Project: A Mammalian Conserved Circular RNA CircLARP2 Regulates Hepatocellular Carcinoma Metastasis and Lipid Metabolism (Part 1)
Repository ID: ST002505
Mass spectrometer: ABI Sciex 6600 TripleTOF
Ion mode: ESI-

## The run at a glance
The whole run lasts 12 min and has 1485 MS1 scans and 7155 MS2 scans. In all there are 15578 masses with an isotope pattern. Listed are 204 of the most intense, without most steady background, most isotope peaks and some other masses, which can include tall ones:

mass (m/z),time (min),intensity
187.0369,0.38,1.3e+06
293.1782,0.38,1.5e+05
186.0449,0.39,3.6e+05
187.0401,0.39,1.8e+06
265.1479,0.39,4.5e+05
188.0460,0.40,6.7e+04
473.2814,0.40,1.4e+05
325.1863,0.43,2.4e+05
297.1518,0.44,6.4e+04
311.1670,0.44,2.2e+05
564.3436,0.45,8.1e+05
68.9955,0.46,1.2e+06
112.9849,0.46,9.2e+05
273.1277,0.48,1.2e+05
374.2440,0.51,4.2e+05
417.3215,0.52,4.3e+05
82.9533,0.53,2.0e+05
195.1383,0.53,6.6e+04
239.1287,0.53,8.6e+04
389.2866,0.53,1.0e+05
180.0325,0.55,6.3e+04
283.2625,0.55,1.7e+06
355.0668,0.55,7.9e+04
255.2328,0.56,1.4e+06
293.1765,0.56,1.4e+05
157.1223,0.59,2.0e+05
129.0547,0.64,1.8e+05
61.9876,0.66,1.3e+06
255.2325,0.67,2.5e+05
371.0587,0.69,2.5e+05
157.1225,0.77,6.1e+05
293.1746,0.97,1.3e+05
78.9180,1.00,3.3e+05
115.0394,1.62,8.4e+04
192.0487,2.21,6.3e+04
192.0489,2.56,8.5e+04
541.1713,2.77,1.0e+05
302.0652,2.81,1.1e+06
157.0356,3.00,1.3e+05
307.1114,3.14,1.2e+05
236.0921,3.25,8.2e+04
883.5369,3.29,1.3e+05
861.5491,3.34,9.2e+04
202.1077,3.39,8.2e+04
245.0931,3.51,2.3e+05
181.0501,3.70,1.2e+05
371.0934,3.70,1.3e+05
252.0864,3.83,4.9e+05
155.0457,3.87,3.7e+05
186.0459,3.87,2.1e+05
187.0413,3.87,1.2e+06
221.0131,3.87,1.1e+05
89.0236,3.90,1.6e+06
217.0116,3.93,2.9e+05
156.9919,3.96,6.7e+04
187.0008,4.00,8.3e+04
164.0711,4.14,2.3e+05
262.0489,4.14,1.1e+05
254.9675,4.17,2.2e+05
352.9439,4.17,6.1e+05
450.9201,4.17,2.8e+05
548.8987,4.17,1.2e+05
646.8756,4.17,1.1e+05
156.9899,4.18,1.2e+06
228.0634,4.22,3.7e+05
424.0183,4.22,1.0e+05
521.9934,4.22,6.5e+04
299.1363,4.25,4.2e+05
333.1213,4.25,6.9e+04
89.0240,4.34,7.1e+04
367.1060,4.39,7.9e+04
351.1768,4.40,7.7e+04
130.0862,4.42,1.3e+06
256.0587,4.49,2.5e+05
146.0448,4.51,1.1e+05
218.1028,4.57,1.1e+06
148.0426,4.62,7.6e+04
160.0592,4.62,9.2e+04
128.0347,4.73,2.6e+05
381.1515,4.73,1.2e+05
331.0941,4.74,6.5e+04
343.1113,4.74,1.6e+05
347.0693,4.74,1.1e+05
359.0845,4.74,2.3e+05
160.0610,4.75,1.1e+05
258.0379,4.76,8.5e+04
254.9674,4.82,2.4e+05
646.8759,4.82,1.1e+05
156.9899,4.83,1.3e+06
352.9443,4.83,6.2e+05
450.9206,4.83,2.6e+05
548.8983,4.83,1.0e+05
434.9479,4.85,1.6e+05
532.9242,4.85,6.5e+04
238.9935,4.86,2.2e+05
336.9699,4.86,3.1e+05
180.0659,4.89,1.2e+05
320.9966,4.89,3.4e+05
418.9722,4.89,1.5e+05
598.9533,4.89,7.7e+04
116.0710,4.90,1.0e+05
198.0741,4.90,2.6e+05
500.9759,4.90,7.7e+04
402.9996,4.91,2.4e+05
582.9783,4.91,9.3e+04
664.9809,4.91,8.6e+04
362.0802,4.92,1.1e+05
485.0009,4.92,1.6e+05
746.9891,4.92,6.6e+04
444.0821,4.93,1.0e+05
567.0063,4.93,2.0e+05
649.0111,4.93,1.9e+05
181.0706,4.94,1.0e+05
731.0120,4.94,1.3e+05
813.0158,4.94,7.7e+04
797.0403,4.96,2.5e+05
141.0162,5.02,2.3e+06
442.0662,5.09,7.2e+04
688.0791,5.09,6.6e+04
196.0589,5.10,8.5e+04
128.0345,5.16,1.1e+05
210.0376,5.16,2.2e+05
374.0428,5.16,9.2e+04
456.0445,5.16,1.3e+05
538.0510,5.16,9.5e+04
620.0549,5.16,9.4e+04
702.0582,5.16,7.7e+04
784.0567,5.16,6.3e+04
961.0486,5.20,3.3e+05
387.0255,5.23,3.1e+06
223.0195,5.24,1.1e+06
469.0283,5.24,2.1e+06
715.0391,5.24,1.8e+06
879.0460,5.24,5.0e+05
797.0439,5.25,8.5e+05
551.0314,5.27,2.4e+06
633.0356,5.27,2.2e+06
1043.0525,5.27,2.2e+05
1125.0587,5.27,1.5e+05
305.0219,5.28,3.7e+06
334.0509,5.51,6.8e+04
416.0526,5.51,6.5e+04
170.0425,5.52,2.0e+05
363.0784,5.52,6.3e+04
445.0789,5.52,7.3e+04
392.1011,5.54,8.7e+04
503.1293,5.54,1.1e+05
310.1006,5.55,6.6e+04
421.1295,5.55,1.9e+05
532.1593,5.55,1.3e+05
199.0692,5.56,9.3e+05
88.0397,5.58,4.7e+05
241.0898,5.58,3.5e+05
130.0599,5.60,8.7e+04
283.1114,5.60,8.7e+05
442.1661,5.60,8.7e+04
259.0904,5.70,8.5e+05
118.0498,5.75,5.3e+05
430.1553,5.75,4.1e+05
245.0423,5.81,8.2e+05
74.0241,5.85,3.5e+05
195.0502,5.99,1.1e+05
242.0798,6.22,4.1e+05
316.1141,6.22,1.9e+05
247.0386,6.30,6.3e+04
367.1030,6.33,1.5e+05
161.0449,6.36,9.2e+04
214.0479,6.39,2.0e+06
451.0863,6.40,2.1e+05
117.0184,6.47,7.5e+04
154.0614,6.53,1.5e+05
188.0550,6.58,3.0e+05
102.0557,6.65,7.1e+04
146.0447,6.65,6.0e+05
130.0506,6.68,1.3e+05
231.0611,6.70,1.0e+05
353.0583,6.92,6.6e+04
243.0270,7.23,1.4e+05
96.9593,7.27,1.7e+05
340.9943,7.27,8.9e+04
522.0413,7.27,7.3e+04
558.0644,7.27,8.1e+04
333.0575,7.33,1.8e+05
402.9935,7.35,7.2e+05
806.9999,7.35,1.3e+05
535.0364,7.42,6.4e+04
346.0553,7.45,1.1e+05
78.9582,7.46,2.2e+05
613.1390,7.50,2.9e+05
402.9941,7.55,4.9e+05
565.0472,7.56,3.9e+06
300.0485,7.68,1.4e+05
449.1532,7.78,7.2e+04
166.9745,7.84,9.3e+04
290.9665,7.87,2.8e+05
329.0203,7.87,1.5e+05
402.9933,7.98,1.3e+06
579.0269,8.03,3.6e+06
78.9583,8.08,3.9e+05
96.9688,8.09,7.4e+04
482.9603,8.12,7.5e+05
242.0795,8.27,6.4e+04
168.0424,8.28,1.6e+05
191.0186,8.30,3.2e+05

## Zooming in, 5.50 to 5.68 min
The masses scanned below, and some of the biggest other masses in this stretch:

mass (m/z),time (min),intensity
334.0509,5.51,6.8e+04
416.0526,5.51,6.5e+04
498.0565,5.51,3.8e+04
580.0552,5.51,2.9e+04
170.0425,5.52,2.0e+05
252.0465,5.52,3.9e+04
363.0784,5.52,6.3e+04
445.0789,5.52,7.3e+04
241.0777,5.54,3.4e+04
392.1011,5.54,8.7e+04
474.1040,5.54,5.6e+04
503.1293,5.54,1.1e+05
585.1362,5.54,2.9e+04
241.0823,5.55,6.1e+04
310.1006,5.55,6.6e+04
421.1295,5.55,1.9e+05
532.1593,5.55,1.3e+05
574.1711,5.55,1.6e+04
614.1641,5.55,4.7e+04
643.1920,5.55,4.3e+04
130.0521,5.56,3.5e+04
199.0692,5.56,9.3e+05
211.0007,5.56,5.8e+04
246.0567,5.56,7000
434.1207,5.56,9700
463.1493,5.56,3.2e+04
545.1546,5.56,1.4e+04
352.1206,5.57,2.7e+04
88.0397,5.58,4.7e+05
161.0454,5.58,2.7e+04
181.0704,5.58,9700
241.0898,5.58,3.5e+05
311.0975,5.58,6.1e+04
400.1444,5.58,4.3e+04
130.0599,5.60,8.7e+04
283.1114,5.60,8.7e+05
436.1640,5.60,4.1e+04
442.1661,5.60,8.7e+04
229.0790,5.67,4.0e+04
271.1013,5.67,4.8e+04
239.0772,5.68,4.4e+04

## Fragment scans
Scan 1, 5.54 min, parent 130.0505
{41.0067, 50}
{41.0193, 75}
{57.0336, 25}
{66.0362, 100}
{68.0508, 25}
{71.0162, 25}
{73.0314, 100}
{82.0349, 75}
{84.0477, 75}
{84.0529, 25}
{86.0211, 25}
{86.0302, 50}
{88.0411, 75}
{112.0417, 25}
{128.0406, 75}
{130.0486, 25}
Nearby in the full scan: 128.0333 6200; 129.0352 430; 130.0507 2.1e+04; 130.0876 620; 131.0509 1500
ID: The ion is C5H8NO3-. Some main peaks are unassigned, so the spectrum may be mixed.

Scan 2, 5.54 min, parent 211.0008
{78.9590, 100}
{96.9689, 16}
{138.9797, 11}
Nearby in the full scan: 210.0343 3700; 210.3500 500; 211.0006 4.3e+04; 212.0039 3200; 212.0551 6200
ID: Likely formula C5H9O7P ([M-H]-, ion C5H8O7P-). Estimated probability 0.98.
Peak assignments: 138.9797: C2H4O5P- loss of C3H4O2 | 96.9689: H2O4P- loss of C5H6O3 | 78.9590: O3P- loss of C5H8O4

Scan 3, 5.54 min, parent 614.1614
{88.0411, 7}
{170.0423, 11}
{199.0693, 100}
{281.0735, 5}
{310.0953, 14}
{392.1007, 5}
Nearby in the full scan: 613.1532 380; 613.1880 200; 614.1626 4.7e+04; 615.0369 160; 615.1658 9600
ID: By mass alone: 88.0411 C3H6NO2-. Formula: undetermined. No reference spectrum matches.

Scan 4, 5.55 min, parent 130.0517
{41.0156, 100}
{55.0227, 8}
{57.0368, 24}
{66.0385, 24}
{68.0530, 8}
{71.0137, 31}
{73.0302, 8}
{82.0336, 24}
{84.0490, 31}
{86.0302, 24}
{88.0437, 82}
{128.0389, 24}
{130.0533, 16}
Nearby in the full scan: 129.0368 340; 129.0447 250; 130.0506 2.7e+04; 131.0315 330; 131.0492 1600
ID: The ion is C5H8NO3-. This scan alone may not settle the call. Some main peaks are unassigned, so the spectrum may be mixed.

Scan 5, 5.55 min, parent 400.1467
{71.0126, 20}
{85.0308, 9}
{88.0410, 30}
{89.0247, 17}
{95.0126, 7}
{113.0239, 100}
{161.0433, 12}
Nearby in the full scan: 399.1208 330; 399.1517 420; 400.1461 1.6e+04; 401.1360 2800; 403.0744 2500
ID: By mass alone: 113.0239 C5H5O3-, 89.0247 C3H5O3-, 88.0410 C3H6NO2-. Formula: undetermined. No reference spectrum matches.

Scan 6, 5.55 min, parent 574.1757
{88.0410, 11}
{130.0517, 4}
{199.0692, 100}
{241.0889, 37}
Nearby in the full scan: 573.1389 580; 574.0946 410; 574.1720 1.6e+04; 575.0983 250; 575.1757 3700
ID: Formula candidates: C24H32NO15-, score 0.59. If right, neutral C24H33NO15, [M-H]-. Assuming C24H32NO15-: assigned product ions: 130.0517 C5H8NO3-, 88.0410 C3H6NO2-. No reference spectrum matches.

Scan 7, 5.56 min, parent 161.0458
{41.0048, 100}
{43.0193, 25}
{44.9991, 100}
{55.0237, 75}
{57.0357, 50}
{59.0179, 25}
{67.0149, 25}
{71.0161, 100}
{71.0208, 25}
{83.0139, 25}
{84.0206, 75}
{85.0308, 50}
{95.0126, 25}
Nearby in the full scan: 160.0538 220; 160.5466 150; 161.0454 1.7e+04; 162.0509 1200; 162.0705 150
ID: Likely formula C6H10O5 ([M-H]-, ion C6H9O5-).

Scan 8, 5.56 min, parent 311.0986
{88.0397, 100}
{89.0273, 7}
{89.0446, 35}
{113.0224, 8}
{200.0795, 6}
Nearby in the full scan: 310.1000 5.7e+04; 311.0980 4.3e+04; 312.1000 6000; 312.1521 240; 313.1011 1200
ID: Ion formula probably C11H19O10-. This scan alone may not settle the call. Some main peaks are unassigned, so the spectrum may be mixed.

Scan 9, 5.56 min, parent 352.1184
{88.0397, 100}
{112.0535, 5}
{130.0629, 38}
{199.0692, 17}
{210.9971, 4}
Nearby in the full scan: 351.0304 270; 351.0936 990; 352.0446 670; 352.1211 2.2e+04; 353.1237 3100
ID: By mass alone: 88.0397 C3H6NO2-. Formula candidates: C12H22N3O7S-, score 0.15. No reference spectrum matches.

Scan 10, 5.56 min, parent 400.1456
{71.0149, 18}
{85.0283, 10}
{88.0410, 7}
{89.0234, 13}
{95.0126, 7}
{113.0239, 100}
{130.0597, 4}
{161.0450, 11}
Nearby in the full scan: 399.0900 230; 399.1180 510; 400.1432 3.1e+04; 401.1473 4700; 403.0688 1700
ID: By mass alone: 113.0239 C5H5O3-, 89.0234 C3H5O3-, 88.0410 C3H6NO2-. Formula: undetermined. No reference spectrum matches.

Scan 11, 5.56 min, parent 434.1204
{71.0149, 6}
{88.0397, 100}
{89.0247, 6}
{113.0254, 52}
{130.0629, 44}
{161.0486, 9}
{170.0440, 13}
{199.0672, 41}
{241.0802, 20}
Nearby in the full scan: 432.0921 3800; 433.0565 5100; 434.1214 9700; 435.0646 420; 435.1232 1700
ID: By mass alone: 89.0247 C3H5O3-, 88.0397 C3H6NO2-. Formula: undetermined. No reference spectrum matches.

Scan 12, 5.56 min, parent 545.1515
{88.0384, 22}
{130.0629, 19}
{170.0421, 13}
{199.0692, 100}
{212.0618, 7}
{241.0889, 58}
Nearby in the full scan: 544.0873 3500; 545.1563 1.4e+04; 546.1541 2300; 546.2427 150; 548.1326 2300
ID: Formula candidates: C24H25N4O11-, score 0.09. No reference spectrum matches.

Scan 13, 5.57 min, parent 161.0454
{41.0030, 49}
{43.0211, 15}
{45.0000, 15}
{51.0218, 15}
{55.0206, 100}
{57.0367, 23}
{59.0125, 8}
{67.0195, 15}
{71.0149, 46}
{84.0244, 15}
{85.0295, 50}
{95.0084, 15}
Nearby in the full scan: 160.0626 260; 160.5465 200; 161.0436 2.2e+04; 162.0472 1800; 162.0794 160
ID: Likely formula C6H10O5 ([M-H]-, ion C6H9O5-). Some main peaks are unassigned, so the spectrum may be mixed.

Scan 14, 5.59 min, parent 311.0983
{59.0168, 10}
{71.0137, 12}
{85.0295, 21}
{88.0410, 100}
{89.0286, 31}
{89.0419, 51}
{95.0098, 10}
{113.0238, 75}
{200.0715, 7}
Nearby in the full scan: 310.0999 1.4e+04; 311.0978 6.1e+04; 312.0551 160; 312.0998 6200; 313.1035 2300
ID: The ion is C11H19O10-. Some main peaks are unassigned, so the spectrum may be mixed.

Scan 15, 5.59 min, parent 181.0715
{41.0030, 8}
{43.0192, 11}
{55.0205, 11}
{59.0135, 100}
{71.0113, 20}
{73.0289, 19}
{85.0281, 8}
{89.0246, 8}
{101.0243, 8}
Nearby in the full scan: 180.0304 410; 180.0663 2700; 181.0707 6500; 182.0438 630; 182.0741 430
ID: C6H14O6, [M-H]-: Mannitol or an isomer (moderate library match). OCC(O)C(O)C(O)C(O)CO No standard was run, so an isomer is possible.
Peak assignments: 101.0243: C4H5O3- | 89.0246: C3H5O3- loss of C3H8O3 | 73.0289: C3H5O2- loss of C3H8O4 | 59.0135: C2H3O2- loss of C4H10O4 | 43.0192: C2H3O- loss of C4H10O5 | 41.0030: C2HO-

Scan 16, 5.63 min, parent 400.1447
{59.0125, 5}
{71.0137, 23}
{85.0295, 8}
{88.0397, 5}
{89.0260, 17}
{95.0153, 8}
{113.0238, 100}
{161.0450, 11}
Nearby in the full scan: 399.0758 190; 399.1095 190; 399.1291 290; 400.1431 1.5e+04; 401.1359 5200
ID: By mass alone: 113.0238 C5H5O3-, 85.0295 C4H5O2-, 71.0137 C3H3O2-. Formula: undetermined. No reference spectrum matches.

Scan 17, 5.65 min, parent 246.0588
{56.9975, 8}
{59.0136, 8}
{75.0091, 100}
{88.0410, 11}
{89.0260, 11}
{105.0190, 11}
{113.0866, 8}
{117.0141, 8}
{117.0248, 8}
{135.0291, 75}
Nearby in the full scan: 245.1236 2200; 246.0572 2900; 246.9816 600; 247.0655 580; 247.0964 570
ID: By mass alone: 105.0190 C3H5O4-, 88.0410 C3H6NO2-, 75.0091 C2H3O3-, 59.0136 C2H3O2-, 56.9975 C2HO2-. Formula candidates: C10H13FNO3S-, score 0.10. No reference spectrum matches.

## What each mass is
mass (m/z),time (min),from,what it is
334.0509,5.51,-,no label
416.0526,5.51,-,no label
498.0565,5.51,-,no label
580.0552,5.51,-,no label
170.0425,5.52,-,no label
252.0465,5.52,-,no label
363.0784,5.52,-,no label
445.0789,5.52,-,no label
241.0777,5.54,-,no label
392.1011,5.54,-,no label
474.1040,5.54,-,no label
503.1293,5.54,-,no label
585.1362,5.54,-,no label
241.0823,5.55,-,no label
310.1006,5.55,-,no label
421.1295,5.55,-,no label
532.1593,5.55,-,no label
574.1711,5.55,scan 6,no label
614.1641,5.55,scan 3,no label
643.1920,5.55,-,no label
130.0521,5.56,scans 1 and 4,probably C5H8NO3- (the spectrum may be mixed)
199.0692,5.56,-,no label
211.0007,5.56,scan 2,probably C5H9O7P [M-H]-
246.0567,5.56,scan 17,no label
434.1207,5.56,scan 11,no label
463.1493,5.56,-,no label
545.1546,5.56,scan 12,no label
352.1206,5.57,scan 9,no label
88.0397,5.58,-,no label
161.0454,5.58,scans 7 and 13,probably C6H10O5 [M-H]-
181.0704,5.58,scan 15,"tentatively Mannitol or an isomer, C6H14O6 [M-H]-"
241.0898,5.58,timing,probably [M+CH3COO]- of the molecule that gives 181.0704 (tentatively Mannitol or an isomer)
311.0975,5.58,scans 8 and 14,tentatively C11H19O10- (the spectrum may be mixed)
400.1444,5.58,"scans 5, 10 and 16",no label
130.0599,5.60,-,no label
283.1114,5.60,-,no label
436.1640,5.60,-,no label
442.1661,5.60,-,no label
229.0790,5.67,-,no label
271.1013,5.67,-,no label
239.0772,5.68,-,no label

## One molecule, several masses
- At 5.58 min, 2 masses probably come from one molecule, tentatively Mannitol or an isomer (C6H14O6): 181.0704 [M-H]- and 241.0898 [M+CH3COO]-.